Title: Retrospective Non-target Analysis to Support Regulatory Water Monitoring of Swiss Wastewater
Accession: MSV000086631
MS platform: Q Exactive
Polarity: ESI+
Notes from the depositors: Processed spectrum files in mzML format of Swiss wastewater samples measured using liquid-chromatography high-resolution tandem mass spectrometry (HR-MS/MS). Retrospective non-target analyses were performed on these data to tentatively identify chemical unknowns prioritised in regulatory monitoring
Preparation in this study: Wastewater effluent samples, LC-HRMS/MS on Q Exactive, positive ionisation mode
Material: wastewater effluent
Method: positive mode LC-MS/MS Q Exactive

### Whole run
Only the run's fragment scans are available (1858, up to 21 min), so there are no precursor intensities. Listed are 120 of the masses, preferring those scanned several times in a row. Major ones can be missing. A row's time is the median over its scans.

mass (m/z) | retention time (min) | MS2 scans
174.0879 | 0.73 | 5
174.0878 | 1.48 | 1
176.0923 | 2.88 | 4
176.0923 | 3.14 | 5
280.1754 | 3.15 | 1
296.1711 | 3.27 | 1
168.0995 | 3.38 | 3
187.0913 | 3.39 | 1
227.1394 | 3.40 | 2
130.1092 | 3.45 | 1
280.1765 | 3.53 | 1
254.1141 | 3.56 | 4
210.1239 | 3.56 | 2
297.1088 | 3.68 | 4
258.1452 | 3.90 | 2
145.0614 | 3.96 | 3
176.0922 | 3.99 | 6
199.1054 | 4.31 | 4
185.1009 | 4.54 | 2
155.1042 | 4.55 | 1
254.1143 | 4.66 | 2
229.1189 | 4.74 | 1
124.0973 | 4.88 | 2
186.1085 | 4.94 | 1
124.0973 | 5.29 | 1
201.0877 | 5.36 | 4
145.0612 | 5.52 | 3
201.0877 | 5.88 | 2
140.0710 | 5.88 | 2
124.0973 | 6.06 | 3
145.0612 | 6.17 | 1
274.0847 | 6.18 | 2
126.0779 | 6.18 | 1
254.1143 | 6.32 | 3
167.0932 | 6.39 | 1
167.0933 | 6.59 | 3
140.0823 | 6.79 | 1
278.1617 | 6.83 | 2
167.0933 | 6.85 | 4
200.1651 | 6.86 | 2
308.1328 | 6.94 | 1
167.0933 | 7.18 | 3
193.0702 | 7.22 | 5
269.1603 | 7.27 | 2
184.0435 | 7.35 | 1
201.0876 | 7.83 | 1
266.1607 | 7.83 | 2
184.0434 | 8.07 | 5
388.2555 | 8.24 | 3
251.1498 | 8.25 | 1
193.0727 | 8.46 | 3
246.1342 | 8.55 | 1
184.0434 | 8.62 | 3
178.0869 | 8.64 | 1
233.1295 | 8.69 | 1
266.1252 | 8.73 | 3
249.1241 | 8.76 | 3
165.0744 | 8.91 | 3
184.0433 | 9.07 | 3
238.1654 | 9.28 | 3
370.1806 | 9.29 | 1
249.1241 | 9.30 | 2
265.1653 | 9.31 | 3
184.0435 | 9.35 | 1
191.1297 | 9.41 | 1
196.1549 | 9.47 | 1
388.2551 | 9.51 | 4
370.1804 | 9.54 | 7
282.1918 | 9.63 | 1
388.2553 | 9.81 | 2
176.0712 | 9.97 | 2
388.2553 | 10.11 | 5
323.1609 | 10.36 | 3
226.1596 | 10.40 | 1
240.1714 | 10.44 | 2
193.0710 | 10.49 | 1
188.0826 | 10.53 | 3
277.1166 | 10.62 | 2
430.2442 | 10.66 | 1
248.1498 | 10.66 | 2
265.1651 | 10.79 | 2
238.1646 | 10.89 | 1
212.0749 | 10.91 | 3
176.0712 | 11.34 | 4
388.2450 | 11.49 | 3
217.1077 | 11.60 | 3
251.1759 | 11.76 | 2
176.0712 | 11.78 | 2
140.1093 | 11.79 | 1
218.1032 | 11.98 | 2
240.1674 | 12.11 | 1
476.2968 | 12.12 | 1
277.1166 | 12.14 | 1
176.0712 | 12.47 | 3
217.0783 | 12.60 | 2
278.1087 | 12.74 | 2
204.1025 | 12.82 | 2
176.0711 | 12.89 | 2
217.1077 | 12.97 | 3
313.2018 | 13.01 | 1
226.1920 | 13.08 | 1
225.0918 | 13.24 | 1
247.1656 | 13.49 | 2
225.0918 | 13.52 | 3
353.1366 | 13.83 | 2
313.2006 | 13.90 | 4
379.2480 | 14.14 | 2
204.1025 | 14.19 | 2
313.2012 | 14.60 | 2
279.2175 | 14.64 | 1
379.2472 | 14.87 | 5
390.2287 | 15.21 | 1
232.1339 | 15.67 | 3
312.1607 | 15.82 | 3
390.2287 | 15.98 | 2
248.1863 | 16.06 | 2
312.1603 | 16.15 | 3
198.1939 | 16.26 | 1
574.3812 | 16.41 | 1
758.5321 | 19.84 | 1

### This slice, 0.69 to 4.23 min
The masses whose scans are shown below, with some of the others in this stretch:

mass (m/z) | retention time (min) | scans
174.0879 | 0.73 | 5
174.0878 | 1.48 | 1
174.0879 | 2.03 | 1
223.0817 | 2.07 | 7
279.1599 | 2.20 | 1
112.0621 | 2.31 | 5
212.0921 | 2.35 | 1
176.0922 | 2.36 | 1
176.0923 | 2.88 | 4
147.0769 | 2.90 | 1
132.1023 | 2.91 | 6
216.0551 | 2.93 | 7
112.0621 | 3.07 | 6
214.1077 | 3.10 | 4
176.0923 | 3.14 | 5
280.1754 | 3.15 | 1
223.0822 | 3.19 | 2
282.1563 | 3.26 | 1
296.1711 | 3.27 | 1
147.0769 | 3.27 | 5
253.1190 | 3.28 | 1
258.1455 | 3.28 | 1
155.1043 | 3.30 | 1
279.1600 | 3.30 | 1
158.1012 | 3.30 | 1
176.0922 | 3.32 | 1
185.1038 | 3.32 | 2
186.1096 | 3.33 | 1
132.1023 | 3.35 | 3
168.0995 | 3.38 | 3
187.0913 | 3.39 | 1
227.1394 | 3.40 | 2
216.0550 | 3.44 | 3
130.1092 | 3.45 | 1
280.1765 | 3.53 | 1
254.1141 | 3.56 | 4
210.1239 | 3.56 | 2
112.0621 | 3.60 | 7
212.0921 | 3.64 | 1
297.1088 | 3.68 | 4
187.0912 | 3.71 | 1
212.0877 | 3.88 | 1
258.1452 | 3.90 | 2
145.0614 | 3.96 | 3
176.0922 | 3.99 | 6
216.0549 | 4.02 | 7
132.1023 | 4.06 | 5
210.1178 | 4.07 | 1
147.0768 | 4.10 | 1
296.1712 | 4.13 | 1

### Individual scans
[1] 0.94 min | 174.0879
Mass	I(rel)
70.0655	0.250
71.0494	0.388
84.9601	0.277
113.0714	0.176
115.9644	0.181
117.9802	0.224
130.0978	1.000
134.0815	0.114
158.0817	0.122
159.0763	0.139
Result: Tentative composition C6H12N3O3+. Confidence 0.71.
Assigned peaks:
  70.0655: C4H8N+ loss of C2H4N2O3
  71.0494: C4H7O+ loss of C2H5N3O2
  113.0714: C5H9N2O+ loss of CH3NO2
  130.0978: C5H12N3O+ loss of CO2
  134.0815: C5H12NO3+ loss of CN2
Chance of each structure for C6H11N3O3 [M+H]+:
  2-oxoarginine, N=C(N)NCCCC(=O)C(=O)O (33%)
  something else (67%)

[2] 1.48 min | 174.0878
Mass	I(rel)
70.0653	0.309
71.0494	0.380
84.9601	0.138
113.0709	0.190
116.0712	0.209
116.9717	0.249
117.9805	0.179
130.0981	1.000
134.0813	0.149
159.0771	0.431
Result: Tentative composition C6H12N3O3+. Confidence 0.71.
Assigned peaks:
  70.0653: C4H8N+ loss of C2H4N2O3
  71.0494: C4H7O+ loss of C2H5N3O2
  113.0709: C5H9N2O+ loss of CH3NO2
  116.0712: C5H10NO2+ loss of CH2N2O
  130.0981: C5H12N3O+ loss of CO2
  134.0813: C5H12NO3+ loss of CN2
Chance of each structure for C6H11N3O3 [M+H]+:
  2-oxoarginine, N=C(N)NCCCC(=O)C(=O)O (33%)
  something else (67%)

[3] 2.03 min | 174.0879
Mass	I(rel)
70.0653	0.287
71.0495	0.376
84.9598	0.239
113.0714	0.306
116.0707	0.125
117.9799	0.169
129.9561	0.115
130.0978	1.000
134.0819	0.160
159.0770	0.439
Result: Tentative composition C6H12N3O3+. Confidence 0.71.
Assigned peaks:
  70.0653: C4H8N+ loss of C2H4N2O3
  71.0495: C4H7O+ loss of C2H5N3O2
  113.0714: C5H9N2O+ loss of CH3NO2
  116.0707: C5H10NO2+ loss of CH2N2O
  130.0978: C5H12N3O+ loss of CO2
  134.0819: C5H12NO3+ loss of CN2
Chance of each structure for C6H11N3O3 [M+H]+:
  2-oxoarginine, N=C(N)NCCCC(=O)C(=O)O (33%)
  something else (67%)

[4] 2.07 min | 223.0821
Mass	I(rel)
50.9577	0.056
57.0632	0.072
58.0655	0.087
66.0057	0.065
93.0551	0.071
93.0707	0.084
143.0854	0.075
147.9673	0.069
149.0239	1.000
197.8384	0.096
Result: By mass alone: 93.0551 C3H9O3+, 58.0655 C3H8N+. No confident formula. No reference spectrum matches.

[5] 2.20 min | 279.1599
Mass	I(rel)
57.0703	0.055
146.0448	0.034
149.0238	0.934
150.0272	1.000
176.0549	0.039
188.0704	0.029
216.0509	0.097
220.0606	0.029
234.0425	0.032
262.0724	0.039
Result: Ion formula C16H23O4+; adduct and structure open. Some main peaks are unassigned, so the spectrum may be mixed.

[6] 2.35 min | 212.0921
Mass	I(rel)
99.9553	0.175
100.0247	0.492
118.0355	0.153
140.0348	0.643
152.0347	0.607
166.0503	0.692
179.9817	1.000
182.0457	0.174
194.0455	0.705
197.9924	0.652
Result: Ion formula C10H14NO4+; adduct and structure open. This scan alone may not settle the call.

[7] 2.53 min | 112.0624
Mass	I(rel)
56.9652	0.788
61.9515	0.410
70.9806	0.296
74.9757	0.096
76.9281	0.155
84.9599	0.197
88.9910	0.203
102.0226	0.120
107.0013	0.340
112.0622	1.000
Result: Ion formula C3H6N5+; adduct and structure open. This scan alone may not settle the call. Some main peaks are unassigned, so the spectrum may be mixed.

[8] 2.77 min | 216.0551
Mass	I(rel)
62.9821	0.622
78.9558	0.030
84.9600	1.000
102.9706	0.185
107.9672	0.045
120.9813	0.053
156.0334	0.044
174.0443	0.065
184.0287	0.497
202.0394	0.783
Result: Probably not a sample metabolite as such: calcium adduct ion, CaC7H14NO4+. Confidence 0.68.

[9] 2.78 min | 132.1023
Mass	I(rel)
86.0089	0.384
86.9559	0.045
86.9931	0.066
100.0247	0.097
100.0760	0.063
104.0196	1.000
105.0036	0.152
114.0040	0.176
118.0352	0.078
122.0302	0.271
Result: Ion formula C6H14NO2+; adduct and structure open. Some main peaks are unassigned, so the spectrum may be mixed.

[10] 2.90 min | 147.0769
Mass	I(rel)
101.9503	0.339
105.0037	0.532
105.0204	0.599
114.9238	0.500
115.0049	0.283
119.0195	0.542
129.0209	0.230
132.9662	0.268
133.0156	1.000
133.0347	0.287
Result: No confident formula. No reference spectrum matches.

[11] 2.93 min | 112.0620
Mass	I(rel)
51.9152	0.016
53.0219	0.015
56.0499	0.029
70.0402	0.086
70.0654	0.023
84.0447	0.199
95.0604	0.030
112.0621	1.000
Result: Ion formula C3H6N5+; adduct and structure open.

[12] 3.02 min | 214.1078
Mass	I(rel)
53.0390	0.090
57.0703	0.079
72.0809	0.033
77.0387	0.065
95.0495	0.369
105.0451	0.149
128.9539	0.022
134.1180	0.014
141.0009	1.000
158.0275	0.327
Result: Tentative composition C10H16NO4+. The call may need more than this one scan. Some main peaks are unassigned, so the spectrum may be mixed.

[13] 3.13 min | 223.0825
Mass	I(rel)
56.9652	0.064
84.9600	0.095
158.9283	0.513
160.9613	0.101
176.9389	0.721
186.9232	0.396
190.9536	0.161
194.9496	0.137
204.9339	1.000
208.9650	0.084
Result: Likely inorganic or metal-containing ion. Confidence 0.80.

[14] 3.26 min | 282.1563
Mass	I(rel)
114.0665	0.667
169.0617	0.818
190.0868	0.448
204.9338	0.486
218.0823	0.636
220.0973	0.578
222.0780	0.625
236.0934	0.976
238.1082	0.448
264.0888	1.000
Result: By mass alone: 169.0617 C7H9N2O3+, 114.0665 C4H8N3O+. No confident formula. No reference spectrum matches.

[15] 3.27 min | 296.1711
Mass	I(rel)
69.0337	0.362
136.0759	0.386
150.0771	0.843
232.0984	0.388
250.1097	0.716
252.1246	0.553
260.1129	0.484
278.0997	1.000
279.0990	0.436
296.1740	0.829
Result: Tentative composition C12H26NO7+. The call may need more than this one scan.

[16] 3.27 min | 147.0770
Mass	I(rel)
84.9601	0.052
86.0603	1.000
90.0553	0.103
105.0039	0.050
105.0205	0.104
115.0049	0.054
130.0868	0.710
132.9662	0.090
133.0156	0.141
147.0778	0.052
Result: Ion C5H11N2O3+, likely [M+H]+ of C5H10N2O3; structure open. Confidence 0.95.
Assigned peaks:
  86.0603: C4H8NO+ loss of CH3NO2
  90.0553: C3H8NO2+ loss of C2H3NO
  147.0778: C5H11N2O3+ (precursor)

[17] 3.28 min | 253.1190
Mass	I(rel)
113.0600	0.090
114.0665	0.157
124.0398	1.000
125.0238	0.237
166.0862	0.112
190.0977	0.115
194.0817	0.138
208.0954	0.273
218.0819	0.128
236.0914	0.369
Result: Ion formula C12H17N2O4+; adduct and structure open. Confidence 0.92.
Assigned peaks:
  113.0600: C6H9O2+ loss of C6H8N2O2
  124.0398: C6H6NO2+ loss of C6H11NO2
  125.0238: C6H5O3+ loss of C6H12N2O
  166.0862: C9H12NO2+ loss of C3H5NO2
  194.0817: C10H12NO3+ loss of C2H5NO
  218.0819: C12H12NO3+ loss of H2O + NH3

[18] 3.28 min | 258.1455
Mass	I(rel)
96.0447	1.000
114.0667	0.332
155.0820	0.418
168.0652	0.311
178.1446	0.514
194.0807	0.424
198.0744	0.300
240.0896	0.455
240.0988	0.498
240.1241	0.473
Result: By mass alone: 155.0820 C7H11N2O2+, 114.0667 C4H8N3O+, 96.0447 C5H6NO+. No confident formula. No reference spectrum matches.

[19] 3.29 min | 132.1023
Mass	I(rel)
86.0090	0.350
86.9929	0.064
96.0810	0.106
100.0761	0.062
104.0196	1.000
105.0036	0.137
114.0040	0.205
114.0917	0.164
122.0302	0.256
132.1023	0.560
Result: Ion C6H14NO2+, likely [M+H]+ of C6H13NO2; structure open. Some main peaks are unassigned, so the spectrum may be mixed.

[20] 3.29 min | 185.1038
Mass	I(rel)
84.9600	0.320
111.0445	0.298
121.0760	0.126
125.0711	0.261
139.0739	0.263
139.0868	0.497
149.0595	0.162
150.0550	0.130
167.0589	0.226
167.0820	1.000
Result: Tentative composition C7H13N4O2+. The call may need more than this one scan.

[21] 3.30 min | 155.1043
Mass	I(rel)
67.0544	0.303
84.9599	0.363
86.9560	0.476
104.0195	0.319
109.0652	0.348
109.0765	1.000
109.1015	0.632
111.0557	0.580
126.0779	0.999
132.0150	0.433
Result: By mass alone: 111.0557 C5H7N2O+, 109.0765 C6H9N2+, 109.0652 C7H9O+. No confident formula. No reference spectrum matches.

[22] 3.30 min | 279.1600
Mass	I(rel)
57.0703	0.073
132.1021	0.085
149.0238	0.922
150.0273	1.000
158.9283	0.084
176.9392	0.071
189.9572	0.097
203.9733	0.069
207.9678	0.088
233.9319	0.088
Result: Ion formula C16H23O4+; adduct and structure open. Some main peaks are unassigned, so the spectrum may be mixed.

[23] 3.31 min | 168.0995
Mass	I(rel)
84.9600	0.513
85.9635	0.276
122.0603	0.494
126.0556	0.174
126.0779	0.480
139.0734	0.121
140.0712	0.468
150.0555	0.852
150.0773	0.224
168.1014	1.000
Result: Ion formula C5H10N7+; adduct and structure open. This scan alone may not settle the call.

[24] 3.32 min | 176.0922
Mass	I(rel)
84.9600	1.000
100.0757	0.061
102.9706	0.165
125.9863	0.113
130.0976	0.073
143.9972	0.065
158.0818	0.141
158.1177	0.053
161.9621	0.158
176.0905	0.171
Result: Ion formula C7H14NO4+; adduct and structure open. This scan alone may not settle the call.

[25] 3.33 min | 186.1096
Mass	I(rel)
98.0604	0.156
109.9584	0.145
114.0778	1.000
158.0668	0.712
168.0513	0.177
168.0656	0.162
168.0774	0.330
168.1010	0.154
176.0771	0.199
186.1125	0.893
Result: No confident formula. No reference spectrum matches.

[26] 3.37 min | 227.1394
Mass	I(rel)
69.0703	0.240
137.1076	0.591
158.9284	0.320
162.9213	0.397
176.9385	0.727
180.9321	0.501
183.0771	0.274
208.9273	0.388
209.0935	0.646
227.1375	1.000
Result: By mass alone: 137.1076 C8H13N2+, 69.0703 C5H9+. No confident formula. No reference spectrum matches.

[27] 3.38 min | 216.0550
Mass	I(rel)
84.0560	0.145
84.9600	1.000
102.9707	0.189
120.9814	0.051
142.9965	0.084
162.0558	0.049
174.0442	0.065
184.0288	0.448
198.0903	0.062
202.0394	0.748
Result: Probably not a sample metabolite as such: calcium adduct ion, CaC7H14NO4+. Confidence 0.68.

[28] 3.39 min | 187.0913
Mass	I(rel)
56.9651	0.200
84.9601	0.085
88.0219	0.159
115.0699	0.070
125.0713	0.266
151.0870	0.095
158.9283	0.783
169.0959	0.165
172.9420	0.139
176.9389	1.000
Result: By mass alone: 125.0713 C6H9N2O+. No confident formula. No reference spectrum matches.

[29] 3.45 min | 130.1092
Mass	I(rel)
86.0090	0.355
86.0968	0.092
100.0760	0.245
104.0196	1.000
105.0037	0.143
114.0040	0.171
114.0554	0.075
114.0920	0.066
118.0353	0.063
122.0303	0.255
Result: Tentative composition C4H12N5+. The call may need more than this one scan. Some main peaks are unassigned, so the spectrum may be mixed.

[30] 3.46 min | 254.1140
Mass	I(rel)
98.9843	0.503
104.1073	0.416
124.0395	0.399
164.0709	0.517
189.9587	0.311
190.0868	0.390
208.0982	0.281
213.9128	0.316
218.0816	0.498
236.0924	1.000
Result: By mass alone: 124.0395 C6H6NO2+, 104.1073 C5H14NO+. Commonly read as 104.1073 (choline), though other structures fit. No confident formula. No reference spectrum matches.

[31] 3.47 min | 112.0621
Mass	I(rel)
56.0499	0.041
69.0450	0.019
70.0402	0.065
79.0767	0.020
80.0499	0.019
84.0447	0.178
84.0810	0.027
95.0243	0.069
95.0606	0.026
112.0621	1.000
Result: Ion formula C3H6N5+; adduct and structure open.

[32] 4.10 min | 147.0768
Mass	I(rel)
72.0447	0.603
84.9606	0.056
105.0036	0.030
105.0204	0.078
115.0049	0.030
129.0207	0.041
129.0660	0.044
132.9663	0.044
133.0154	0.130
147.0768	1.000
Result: Ion C5H11N2O3+, likely [M+H]+ of C5H10N2O3; structure open. Confidence 0.78.
Assigned peaks:
  72.0447: C3H6NO+ loss of C2H5NO2
  129.0660: C5H9N2O2+ loss of H2O
  147.0768: C5H11N2O3+ (precursor)

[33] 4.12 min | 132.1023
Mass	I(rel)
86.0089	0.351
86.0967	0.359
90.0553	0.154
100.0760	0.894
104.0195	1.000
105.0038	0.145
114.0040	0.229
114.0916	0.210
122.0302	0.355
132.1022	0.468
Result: Ion C6H14NO2+, likely [M+H]+ of C6H13NO2; structure open.

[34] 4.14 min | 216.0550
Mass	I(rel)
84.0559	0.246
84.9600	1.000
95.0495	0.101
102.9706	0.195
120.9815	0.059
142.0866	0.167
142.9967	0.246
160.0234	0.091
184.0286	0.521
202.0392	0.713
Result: Probably not a sample metabolite as such: calcium adduct ion, CaC7H14NO4+. Confidence 0.68.

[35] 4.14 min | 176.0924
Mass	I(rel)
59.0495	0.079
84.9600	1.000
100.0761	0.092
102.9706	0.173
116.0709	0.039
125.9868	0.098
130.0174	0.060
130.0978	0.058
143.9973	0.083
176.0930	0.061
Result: Tentative composition C7H14NO4+.

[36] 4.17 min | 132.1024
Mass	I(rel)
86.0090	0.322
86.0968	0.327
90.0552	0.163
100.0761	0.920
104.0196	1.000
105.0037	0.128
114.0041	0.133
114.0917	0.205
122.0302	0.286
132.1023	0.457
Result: Ion C6H14NO2+, likely [M+H]+ of C6H13NO2; structure open.

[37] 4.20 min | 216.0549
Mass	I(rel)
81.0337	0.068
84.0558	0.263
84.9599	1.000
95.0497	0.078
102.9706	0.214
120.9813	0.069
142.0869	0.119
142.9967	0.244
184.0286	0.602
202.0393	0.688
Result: Probably not a sample metabolite as such: calcium adduct ion, CaC7H14NO4+. Confidence 0.68.

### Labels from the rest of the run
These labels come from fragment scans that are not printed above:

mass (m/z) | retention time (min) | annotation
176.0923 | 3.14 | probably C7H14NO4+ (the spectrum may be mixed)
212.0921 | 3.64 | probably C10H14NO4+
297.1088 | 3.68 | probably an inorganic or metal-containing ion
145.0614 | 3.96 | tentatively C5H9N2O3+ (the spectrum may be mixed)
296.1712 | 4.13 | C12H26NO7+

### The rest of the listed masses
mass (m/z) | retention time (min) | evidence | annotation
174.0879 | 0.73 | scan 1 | tentatively C6H12N3O3+
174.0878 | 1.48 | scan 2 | tentatively C6H12N3O3+
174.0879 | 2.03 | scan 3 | tentatively C6H12N3O3+
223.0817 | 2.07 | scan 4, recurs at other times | no label (perhaps background, or a peak's tail)
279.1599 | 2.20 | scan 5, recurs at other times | probably C16H23O4+ (the spectrum may be mixed) (perhaps background, or a peak's tail)
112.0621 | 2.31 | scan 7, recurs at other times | probably C3H6N5+ (the spectrum may be mixed) (perhaps background, or a peak's tail)
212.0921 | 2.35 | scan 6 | probably C10H14NO4+
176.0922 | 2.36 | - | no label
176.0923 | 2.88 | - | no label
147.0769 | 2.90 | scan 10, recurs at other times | no label (perhaps background, or a peak's tail)
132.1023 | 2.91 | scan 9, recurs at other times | probably C6H14NO2+ (the spectrum may be mixed) (perhaps background, or a peak's tail)
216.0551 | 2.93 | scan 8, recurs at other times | probably a calcium adduct ion (perhaps background, or a peak's tail)
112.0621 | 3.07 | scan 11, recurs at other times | probably C3H6N5+ (perhaps background, or a peak's tail)
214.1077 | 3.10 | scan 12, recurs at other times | tentatively C10H16NO4+ (the spectrum may be mixed) (perhaps background, or a peak's tail)
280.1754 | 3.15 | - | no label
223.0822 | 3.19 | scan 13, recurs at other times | probably an inorganic or metal-containing ion (perhaps background, or a peak's tail)
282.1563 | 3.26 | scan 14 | no label
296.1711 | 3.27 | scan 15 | tentatively C12H26NO7+
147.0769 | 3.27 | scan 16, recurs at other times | probably C5H10N2O3 [M+H]+ (perhaps background, or a peak's tail)
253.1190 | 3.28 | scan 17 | C12H17N2O4+
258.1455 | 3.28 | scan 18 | no label
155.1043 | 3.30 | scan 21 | no label
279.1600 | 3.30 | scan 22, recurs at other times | probably C16H23O4+ (the spectrum may be mixed) (perhaps background, or a peak's tail)
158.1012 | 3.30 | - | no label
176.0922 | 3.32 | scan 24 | probably C7H14NO4+
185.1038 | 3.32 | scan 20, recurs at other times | tentatively C7H13N4O2+ (perhaps background, or a peak's tail)
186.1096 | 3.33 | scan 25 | no label
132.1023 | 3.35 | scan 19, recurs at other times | probably C6H13NO2 [M+H]+ (the spectrum may be mixed) (perhaps background, or a peak's tail)
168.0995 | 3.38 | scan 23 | probably C5H10N7+
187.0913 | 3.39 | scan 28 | no label
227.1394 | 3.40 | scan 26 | no label
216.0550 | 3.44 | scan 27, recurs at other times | probably a calcium adduct ion (perhaps background, or a peak's tail)
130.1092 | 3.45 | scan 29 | tentatively C4H12N5+ (the spectrum may be mixed)
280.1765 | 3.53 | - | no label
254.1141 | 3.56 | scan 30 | no label
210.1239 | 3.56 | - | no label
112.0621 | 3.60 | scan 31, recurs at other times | probably C3H6N5+ (perhaps background, or a peak's tail)
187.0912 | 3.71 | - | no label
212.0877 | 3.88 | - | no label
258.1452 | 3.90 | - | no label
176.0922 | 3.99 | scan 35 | tentatively C7H14NO4+
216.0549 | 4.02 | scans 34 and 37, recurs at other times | probably a calcium adduct ion (perhaps background, or a peak's tail)
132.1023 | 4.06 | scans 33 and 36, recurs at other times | probably C6H13NO2 [M+H]+ (perhaps background, or a peak's tail)
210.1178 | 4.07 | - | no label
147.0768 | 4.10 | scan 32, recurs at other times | probably C5H10N2O3 [M+H]+ (perhaps background, or a peak's tail)